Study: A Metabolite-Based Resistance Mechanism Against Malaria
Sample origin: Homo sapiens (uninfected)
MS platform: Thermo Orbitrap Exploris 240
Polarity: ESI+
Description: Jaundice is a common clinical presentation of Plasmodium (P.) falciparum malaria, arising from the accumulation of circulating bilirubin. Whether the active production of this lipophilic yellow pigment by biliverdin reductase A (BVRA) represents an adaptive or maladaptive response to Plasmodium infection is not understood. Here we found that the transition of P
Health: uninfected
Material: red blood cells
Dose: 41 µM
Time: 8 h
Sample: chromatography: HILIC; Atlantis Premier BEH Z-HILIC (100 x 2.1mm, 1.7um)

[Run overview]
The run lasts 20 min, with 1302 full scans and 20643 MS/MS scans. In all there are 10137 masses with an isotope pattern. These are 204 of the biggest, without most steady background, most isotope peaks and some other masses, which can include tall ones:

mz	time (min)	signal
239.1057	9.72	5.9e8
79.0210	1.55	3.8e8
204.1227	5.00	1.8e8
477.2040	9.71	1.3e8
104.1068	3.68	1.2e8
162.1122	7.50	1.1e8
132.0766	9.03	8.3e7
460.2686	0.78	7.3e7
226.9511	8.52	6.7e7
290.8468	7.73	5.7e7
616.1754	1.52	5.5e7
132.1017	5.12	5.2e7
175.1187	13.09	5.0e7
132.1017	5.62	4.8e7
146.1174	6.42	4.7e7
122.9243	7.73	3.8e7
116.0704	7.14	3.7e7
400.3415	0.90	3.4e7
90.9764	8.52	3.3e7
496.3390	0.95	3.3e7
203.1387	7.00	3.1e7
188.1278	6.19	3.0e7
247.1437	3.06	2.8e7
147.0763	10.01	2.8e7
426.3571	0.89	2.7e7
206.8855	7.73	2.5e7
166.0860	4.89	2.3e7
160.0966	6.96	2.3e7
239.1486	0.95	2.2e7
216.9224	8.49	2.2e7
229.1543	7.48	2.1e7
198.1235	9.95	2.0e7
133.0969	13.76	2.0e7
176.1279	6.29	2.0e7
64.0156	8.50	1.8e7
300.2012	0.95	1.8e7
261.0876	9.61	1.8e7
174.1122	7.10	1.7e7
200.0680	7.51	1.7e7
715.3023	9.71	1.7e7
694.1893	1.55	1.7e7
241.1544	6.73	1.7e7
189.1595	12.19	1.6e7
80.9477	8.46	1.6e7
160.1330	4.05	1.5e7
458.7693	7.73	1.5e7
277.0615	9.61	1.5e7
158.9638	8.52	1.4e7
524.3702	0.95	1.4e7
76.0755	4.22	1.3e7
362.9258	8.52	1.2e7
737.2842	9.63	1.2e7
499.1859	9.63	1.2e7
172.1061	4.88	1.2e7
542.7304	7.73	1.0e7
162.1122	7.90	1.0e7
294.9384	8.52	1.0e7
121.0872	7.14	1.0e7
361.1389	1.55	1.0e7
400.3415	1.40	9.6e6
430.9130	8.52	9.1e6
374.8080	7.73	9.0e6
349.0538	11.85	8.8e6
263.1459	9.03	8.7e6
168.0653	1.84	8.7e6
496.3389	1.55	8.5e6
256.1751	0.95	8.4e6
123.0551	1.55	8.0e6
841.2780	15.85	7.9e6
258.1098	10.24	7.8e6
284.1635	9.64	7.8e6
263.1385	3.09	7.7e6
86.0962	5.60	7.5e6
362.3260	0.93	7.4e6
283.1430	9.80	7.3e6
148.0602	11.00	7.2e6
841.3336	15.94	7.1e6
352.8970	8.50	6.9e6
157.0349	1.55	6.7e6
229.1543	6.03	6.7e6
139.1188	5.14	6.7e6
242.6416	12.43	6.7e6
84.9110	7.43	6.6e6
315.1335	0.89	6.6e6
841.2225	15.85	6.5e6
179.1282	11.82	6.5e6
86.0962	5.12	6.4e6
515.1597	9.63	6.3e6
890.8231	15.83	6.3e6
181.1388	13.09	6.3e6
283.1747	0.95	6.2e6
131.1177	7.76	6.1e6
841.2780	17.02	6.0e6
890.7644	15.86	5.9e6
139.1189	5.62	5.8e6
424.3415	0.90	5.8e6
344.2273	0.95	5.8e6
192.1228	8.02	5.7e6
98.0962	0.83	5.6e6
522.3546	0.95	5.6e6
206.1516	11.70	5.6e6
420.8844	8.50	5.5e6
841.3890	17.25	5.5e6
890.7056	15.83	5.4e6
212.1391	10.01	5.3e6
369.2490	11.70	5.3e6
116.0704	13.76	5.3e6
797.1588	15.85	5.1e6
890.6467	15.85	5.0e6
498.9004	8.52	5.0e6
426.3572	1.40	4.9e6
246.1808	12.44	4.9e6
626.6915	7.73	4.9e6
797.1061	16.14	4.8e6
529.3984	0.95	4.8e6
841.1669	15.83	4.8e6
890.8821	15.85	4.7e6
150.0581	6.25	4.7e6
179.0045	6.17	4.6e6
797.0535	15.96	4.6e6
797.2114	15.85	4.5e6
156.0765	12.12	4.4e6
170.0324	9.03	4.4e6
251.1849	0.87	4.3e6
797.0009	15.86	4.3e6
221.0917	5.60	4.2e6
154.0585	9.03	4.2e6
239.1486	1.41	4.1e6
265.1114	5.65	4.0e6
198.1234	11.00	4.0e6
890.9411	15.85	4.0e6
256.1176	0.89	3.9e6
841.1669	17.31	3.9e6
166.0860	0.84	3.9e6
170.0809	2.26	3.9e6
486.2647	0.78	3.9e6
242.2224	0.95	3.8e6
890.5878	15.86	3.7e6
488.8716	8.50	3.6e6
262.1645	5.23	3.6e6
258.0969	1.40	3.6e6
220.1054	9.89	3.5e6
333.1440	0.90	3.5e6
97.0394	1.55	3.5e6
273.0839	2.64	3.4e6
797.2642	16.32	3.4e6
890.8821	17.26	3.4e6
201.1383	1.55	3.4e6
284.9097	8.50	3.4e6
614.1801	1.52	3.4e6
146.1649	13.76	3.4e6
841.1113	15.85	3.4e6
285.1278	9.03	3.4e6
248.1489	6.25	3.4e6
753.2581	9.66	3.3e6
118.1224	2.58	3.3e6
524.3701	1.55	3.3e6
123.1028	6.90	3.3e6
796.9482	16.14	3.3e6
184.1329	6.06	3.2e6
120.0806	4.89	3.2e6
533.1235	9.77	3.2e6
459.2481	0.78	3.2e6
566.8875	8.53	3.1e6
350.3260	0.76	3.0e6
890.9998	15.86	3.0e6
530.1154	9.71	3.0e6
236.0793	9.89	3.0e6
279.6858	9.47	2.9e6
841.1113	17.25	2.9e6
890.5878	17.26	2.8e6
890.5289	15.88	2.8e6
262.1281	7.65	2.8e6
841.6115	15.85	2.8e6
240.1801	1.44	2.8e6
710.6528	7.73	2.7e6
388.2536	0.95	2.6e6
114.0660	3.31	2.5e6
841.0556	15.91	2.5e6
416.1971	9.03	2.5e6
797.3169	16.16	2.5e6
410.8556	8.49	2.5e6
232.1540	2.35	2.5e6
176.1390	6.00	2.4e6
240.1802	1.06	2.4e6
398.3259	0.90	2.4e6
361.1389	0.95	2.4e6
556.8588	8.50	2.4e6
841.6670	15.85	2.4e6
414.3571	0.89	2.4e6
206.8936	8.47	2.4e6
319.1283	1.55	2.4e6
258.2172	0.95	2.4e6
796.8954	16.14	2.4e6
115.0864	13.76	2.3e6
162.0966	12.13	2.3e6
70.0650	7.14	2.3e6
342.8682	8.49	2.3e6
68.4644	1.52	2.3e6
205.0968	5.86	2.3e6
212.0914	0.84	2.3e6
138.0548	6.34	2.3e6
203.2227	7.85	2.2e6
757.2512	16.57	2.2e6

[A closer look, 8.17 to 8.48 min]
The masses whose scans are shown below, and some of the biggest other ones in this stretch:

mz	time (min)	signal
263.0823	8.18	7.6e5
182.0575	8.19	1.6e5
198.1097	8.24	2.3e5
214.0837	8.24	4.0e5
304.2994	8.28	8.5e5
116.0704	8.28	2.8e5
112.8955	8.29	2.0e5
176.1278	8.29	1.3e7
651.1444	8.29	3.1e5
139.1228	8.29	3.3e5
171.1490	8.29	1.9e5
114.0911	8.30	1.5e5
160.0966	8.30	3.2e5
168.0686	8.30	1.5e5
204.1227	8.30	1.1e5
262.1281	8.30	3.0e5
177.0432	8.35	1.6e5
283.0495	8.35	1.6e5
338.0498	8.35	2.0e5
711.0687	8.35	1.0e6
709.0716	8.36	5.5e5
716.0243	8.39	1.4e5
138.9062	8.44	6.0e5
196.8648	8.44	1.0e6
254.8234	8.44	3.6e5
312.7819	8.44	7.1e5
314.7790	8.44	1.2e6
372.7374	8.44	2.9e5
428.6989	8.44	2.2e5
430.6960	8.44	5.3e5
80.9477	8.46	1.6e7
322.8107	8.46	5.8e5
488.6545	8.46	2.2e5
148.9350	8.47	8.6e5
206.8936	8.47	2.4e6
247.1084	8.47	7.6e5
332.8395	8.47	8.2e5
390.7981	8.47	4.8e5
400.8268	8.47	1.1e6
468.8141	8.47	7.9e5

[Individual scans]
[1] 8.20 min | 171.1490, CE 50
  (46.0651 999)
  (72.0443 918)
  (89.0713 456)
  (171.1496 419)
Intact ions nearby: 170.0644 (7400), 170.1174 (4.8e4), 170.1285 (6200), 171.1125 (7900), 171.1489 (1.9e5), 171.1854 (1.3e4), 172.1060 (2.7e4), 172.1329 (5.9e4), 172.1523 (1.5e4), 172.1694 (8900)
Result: [M+H]+ of C9H18N2O: 3-Cyclohexyl-1,1-dimethylurea, CN(C)C(=O)NC1CCCCC1. Estimated probability 0.90.
Peak formulas, by exact mass:
  m/z 171.1496 precursor
  m/z 89.0713 C3H9N2O+ (C6H10 lost)
  m/z 72.0443 C3H6NO+ (C6H13N lost)
  m/z 46.0651 C2H8N+
Ranked candidates for C9H18N2O [M+H]+:
  3-Cyclohexyl-1,1-dimethylurea, CN(C)C(=O)NC1CCCCC1: 0.90
  other: 0.10

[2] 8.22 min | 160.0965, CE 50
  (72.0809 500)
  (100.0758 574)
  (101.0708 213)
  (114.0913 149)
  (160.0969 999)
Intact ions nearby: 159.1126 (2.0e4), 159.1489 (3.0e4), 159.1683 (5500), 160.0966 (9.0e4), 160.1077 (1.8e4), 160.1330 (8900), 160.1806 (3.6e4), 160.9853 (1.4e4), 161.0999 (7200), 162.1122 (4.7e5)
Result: C7H14NO3+; most likely C7H13NO3 as [M+H]+. No structure assigned. Estimated probability 0.96.
Peak formulas, by exact mass:
  m/z 160.0969 precursor
  m/z 114.0913 C6H12NO+ (CH2O2 lost)
  m/z 100.0758 C5H10NO+ (C2H4O2 lost)
  m/z 72.0809 C4H10N+ (C3H4O3 lost)

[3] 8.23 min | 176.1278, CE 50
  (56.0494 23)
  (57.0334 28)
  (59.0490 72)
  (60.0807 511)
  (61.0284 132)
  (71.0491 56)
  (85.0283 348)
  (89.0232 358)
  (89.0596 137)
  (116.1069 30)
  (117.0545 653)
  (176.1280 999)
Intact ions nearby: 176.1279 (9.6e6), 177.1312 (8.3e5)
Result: Level 3: related to the [M+H]+ ion of Carnitine, C[N+](C)(C)CC(O)CC(=O)[O-], with +CH2 (+14.0157 Da). Ion C8H18NO3+, neutral C8H17NO3. The link is tentative.
Peak formulas, by exact mass:
  m/z 176.1280 precursor
  m/z 117.0545 C5H9O3+ (C3H9N lost)
  m/z 116.1069 C6H14NO+ (C2H4O2 lost)
  m/z 85.0283 C4H5O2+
  m/z 71.0491 C4H7O+
  m/z 61.0284 C2H5O2+
  m/z 60.0807 C3H10N+
  m/z 57.0334 C3H5O+

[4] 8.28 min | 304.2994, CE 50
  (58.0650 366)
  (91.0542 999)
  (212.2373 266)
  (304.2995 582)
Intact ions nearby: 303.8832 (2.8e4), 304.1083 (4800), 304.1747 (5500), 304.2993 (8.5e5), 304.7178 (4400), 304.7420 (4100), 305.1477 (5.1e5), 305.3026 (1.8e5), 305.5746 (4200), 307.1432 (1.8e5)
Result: Ion formula C21H38N+; adduct and structure open. Estimated probability 1.00.
Peak formulas, by exact mass:
  m/z 304.2995 precursor
  m/z 212.2373 C14H30N+ (C7H8 lost)
  m/z 91.0542 C7H7+
  m/z 58.0650 C3H8N+

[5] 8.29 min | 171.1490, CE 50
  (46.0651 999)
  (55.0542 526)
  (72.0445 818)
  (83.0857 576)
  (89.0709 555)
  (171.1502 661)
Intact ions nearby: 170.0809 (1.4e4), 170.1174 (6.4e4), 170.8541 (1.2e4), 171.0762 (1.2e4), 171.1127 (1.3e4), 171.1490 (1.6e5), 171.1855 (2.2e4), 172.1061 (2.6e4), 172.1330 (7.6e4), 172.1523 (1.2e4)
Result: [M+H]+ of C9H18N2O: 3-Cyclohexyl-1,1-dimethylurea, CN(C)C(=O)NC1CCCCC1. Estimated probability 0.92.
Peak formulas, by exact mass:
  m/z 171.1502 precursor
  m/z 89.0709 C3H9N2O+ (C6H10 lost)
  m/z 83.0857 C6H11+ from *C1CCCCC1
  m/z 72.0445 C3H6NO+ (C6H13N lost)
  m/z 55.0542 C4H7+
  m/z 46.0651 C2H8N+
Ranked candidates for C9H18N2O [M+H]+:
  3-Cyclohexyl-1,1-dimethylurea, CN(C)C(=O)NC1CCCCC1: 0.92
  other: 0.08

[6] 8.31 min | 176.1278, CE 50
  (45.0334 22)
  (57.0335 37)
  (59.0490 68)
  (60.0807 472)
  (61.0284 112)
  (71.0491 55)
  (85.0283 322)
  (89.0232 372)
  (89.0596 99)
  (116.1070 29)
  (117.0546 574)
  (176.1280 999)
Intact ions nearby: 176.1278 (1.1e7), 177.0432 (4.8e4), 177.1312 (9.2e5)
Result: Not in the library, but it fragments like Carnitine (C[N+](C)(C)CC(O)CC(=O)[O-]) offset by +14.0157 = +CH2. That gives C8H17NO3 ([M+H]+). Treat the relationship as a lead only.
Peak formulas, by exact mass:
  m/z 176.1280 precursor
  m/z 117.0546 C5H9O3+ (C3H9N lost)
  m/z 116.1070 C6H14NO+ (C2H4O2 lost)
  m/z 85.0283 C4H5O2+
  m/z 71.0491 C4H7O+
  m/z 61.0284 C2H5O2+
  m/z 60.0807 C3H10N+
  m/z 57.0335 C3H5O+

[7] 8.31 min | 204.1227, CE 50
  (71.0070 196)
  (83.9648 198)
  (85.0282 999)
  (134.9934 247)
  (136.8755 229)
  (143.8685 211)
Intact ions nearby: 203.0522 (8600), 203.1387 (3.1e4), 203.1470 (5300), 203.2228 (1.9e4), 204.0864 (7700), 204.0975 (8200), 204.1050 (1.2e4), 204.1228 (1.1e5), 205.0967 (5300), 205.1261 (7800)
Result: Ion formula C9H18NO4+; adduct and structure open. Some main peaks are unassigned, so the spectrum may be mixed.

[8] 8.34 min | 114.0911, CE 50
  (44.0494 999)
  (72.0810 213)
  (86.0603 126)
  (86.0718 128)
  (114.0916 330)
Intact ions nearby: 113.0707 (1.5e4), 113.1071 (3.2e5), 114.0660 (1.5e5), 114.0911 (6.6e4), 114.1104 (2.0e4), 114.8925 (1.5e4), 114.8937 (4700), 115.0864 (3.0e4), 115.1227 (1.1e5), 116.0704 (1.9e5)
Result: Ion formula C6H12NO+; adduct and structure open. Estimated probability 0.97.
Peak formulas, by exact mass:
  m/z 114.0916 precursor
  m/z 86.0603 C4H8NO+ (C2H4 lost)
  m/z 72.0810 C4H10N+ (C2H2O lost)
  m/z 44.0494 C2H6N+ (C4H6O lost)

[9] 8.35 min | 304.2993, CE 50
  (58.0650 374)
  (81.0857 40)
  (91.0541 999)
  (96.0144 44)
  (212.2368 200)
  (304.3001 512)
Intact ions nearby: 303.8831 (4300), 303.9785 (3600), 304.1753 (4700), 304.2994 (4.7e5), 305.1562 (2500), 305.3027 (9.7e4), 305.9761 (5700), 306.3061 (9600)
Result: Ion formula C21H38N+; adduct and structure open. Estimated probability 1.00. Class: Benzene and substituted derivatives.
Peak formulas, by exact mass:
  m/z 304.3001 precursor
  m/z 212.2368 C14H30N+ (C7H8 lost)
  m/z 91.0541 C7H7+
  m/z 58.0650 C3H8N+

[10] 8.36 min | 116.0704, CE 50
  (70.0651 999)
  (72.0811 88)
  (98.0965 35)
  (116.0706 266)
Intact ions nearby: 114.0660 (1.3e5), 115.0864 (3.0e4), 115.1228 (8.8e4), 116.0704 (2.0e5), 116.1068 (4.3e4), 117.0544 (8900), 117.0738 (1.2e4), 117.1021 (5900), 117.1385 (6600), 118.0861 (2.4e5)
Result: C5H10NO2+; most likely C5H9NO2 as [M+H]+. No structure assigned. Estimated probability 0.76.
Peak formulas, by exact mass:
  m/z 116.0706 precursor
  m/z 72.0811 C4H10N+ (CO2 lost)
  m/z 70.0651 C4H8N+ (CH2O2 lost)
Ranked candidates for C5H9NO2 [M+H]+:
  Proline, O=C(O)C1CCCN1: 0.37
  other: 0.63

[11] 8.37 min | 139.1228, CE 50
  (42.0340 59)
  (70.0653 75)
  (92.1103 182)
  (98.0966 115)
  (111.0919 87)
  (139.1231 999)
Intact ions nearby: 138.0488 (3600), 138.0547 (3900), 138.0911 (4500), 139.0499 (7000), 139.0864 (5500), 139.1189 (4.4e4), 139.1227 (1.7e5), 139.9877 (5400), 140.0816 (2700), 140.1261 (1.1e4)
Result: Ion formula C8H15N2+; adduct and structure open. Estimated probability 0.99.
Peak formulas, by exact mass:
  m/z 139.1231 precursor
  m/z 111.0919 C6H11N2+ (C2H4 lost)
  m/z 98.0966 C6H12N+ (C2H3N lost)
  m/z 70.0653 C4H8N+ (C4H7N lost)
  m/z 42.0340 C2H4N+ (C6H11N lost)

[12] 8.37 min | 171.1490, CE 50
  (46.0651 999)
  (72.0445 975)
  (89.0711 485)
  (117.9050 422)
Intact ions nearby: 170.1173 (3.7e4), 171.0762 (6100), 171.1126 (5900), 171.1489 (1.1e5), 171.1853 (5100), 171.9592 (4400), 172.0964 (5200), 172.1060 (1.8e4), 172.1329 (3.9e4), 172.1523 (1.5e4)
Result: C9H19N2O+; most likely C9H18N2O as [M+H]+. No structure assigned. Estimated probability 0.82.
Peak formulas, by exact mass:
  m/z 89.0711 C3H9N2O+ (C6H10 lost)
  m/z 72.0445 C3H6NO+ (C6H13N lost)
  m/z 46.0651 C2H8N+
Ranked candidates for C9H18N2O [M+H]+:
  3-Cyclohexyl-1,1-dimethylurea, CN(C)C(=O)NC1CCCCC1: 0.15
  other: 0.85

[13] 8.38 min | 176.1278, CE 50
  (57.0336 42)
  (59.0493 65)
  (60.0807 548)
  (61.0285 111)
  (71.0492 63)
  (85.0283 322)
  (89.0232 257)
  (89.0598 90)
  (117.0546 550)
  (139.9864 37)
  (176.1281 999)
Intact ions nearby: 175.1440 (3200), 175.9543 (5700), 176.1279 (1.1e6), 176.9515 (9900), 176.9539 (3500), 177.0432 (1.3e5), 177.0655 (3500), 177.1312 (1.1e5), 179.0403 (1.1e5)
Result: Ion formula C8H18NO3+; adduct and structure open. Estimated probability 1.00.
Peak formulas, by exact mass:
  m/z 176.1281 precursor
  m/z 117.0546 C5H9O3+ (C3H9N lost)
  m/z 89.0598 C4H9O2+ (C4H9NO lost)
  m/z 89.0232 C3H5O3+ (C5H13N lost)
  m/z 85.0283 C4H5O2+
  m/z 71.0492 C4H7O+
  m/z 61.0285 C2H5O2+
  m/z 60.0807 C3H10N+
  m/z 59.0493 C3H7O+
  m/z 57.0336 C3H5O+

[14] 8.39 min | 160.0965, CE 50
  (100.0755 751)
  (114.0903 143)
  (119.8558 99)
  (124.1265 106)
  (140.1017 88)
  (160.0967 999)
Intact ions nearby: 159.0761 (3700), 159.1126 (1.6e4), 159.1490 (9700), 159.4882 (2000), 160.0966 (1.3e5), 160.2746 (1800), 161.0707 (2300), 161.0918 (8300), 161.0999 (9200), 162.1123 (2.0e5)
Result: C7H14NO3+; most likely C7H13NO3 as [M+H]+. No structure assigned. Estimated probability 0.79.
Peak formulas, by exact mass:
  m/z 160.0967 precursor
  m/z 114.0903 C6H12NO+ (CH2O2 lost)
  m/z 100.0755 C5H10NO+ (C2H4O2 lost)
Ranked candidates for C7H13NO3 [M+H]+:
  methyl 5-hydroxypiperidine-2-carboxylate, COC(=O)C1CCC(O)CN1: 0.10
  C2:0 N-Acyl 5-aminovaleric acid, CC(=O)NCCCCC(=O)O: 0.05
  (3-amino-4-oxopentyl) acetate, CC(=O)OCCC(N)C(C)=O: 0.03
  other: 0.82

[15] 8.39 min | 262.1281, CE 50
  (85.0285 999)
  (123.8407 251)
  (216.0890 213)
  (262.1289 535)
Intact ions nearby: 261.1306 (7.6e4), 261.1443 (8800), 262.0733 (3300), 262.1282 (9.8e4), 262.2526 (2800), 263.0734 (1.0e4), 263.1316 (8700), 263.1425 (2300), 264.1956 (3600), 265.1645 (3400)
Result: Ion formula probably C11H20NO6+. Estimated probability 0.79.
Peak formulas, by exact mass:
  m/z 262.1289 precursor
  m/z 85.0285 C4H5O2+

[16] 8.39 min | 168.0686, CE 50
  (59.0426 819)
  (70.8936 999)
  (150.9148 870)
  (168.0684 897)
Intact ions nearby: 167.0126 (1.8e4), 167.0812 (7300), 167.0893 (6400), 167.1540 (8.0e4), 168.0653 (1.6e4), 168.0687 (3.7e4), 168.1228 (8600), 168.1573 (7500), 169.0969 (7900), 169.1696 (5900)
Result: Ion formula probably C5H14NO3S+. A better scan would help confirm this. Some main peaks are unassigned, so the spectrum may be mixed.

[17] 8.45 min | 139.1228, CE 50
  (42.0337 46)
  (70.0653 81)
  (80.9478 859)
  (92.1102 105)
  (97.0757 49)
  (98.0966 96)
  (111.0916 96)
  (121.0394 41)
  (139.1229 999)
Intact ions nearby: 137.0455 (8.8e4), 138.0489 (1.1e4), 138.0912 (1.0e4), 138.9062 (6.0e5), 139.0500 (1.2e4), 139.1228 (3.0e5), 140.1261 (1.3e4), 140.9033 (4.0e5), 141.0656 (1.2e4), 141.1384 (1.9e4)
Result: Ion formula probably C8H15N2+. The spectrum may be mixed.

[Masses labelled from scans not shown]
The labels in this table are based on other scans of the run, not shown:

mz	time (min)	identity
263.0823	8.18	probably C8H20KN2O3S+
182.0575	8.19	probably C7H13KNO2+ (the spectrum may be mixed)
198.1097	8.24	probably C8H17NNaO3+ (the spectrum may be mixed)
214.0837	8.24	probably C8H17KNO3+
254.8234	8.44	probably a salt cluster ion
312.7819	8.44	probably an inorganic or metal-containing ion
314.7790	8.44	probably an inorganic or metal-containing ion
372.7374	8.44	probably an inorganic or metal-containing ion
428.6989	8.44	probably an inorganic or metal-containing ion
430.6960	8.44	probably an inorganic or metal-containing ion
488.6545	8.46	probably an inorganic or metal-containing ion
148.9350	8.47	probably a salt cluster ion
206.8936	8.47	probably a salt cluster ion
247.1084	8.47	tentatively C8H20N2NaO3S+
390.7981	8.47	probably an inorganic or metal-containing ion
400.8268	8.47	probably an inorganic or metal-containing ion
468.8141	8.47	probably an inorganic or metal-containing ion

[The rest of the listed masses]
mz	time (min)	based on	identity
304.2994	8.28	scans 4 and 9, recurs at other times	C21H38N+ (perhaps background, or a peak's tail)
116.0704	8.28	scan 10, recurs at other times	probably C5H9NO2 [M+H]+ (perhaps background, or a peak's tail)
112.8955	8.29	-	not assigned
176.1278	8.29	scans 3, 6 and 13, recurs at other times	probably C8H17NO3 [M+H]+ (perhaps background, or a peak's tail)
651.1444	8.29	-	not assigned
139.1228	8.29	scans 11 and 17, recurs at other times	C8H15N2+ (perhaps background, or a peak's tail)
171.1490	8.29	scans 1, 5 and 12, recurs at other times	3-Cyclohexyl-1,1-dimethylurea, C9H18N2O [M+H]+ (perhaps background, or a peak's tail)
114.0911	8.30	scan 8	C6H12NO+
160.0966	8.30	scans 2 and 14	probably C7H13NO3 [M+H]+
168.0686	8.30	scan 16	tentatively C5H14NO3S+ (the spectrum may be mixed)
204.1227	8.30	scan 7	probably C9H18NO4+ (the spectrum may be mixed)
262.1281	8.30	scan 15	tentatively C11H20NO6+
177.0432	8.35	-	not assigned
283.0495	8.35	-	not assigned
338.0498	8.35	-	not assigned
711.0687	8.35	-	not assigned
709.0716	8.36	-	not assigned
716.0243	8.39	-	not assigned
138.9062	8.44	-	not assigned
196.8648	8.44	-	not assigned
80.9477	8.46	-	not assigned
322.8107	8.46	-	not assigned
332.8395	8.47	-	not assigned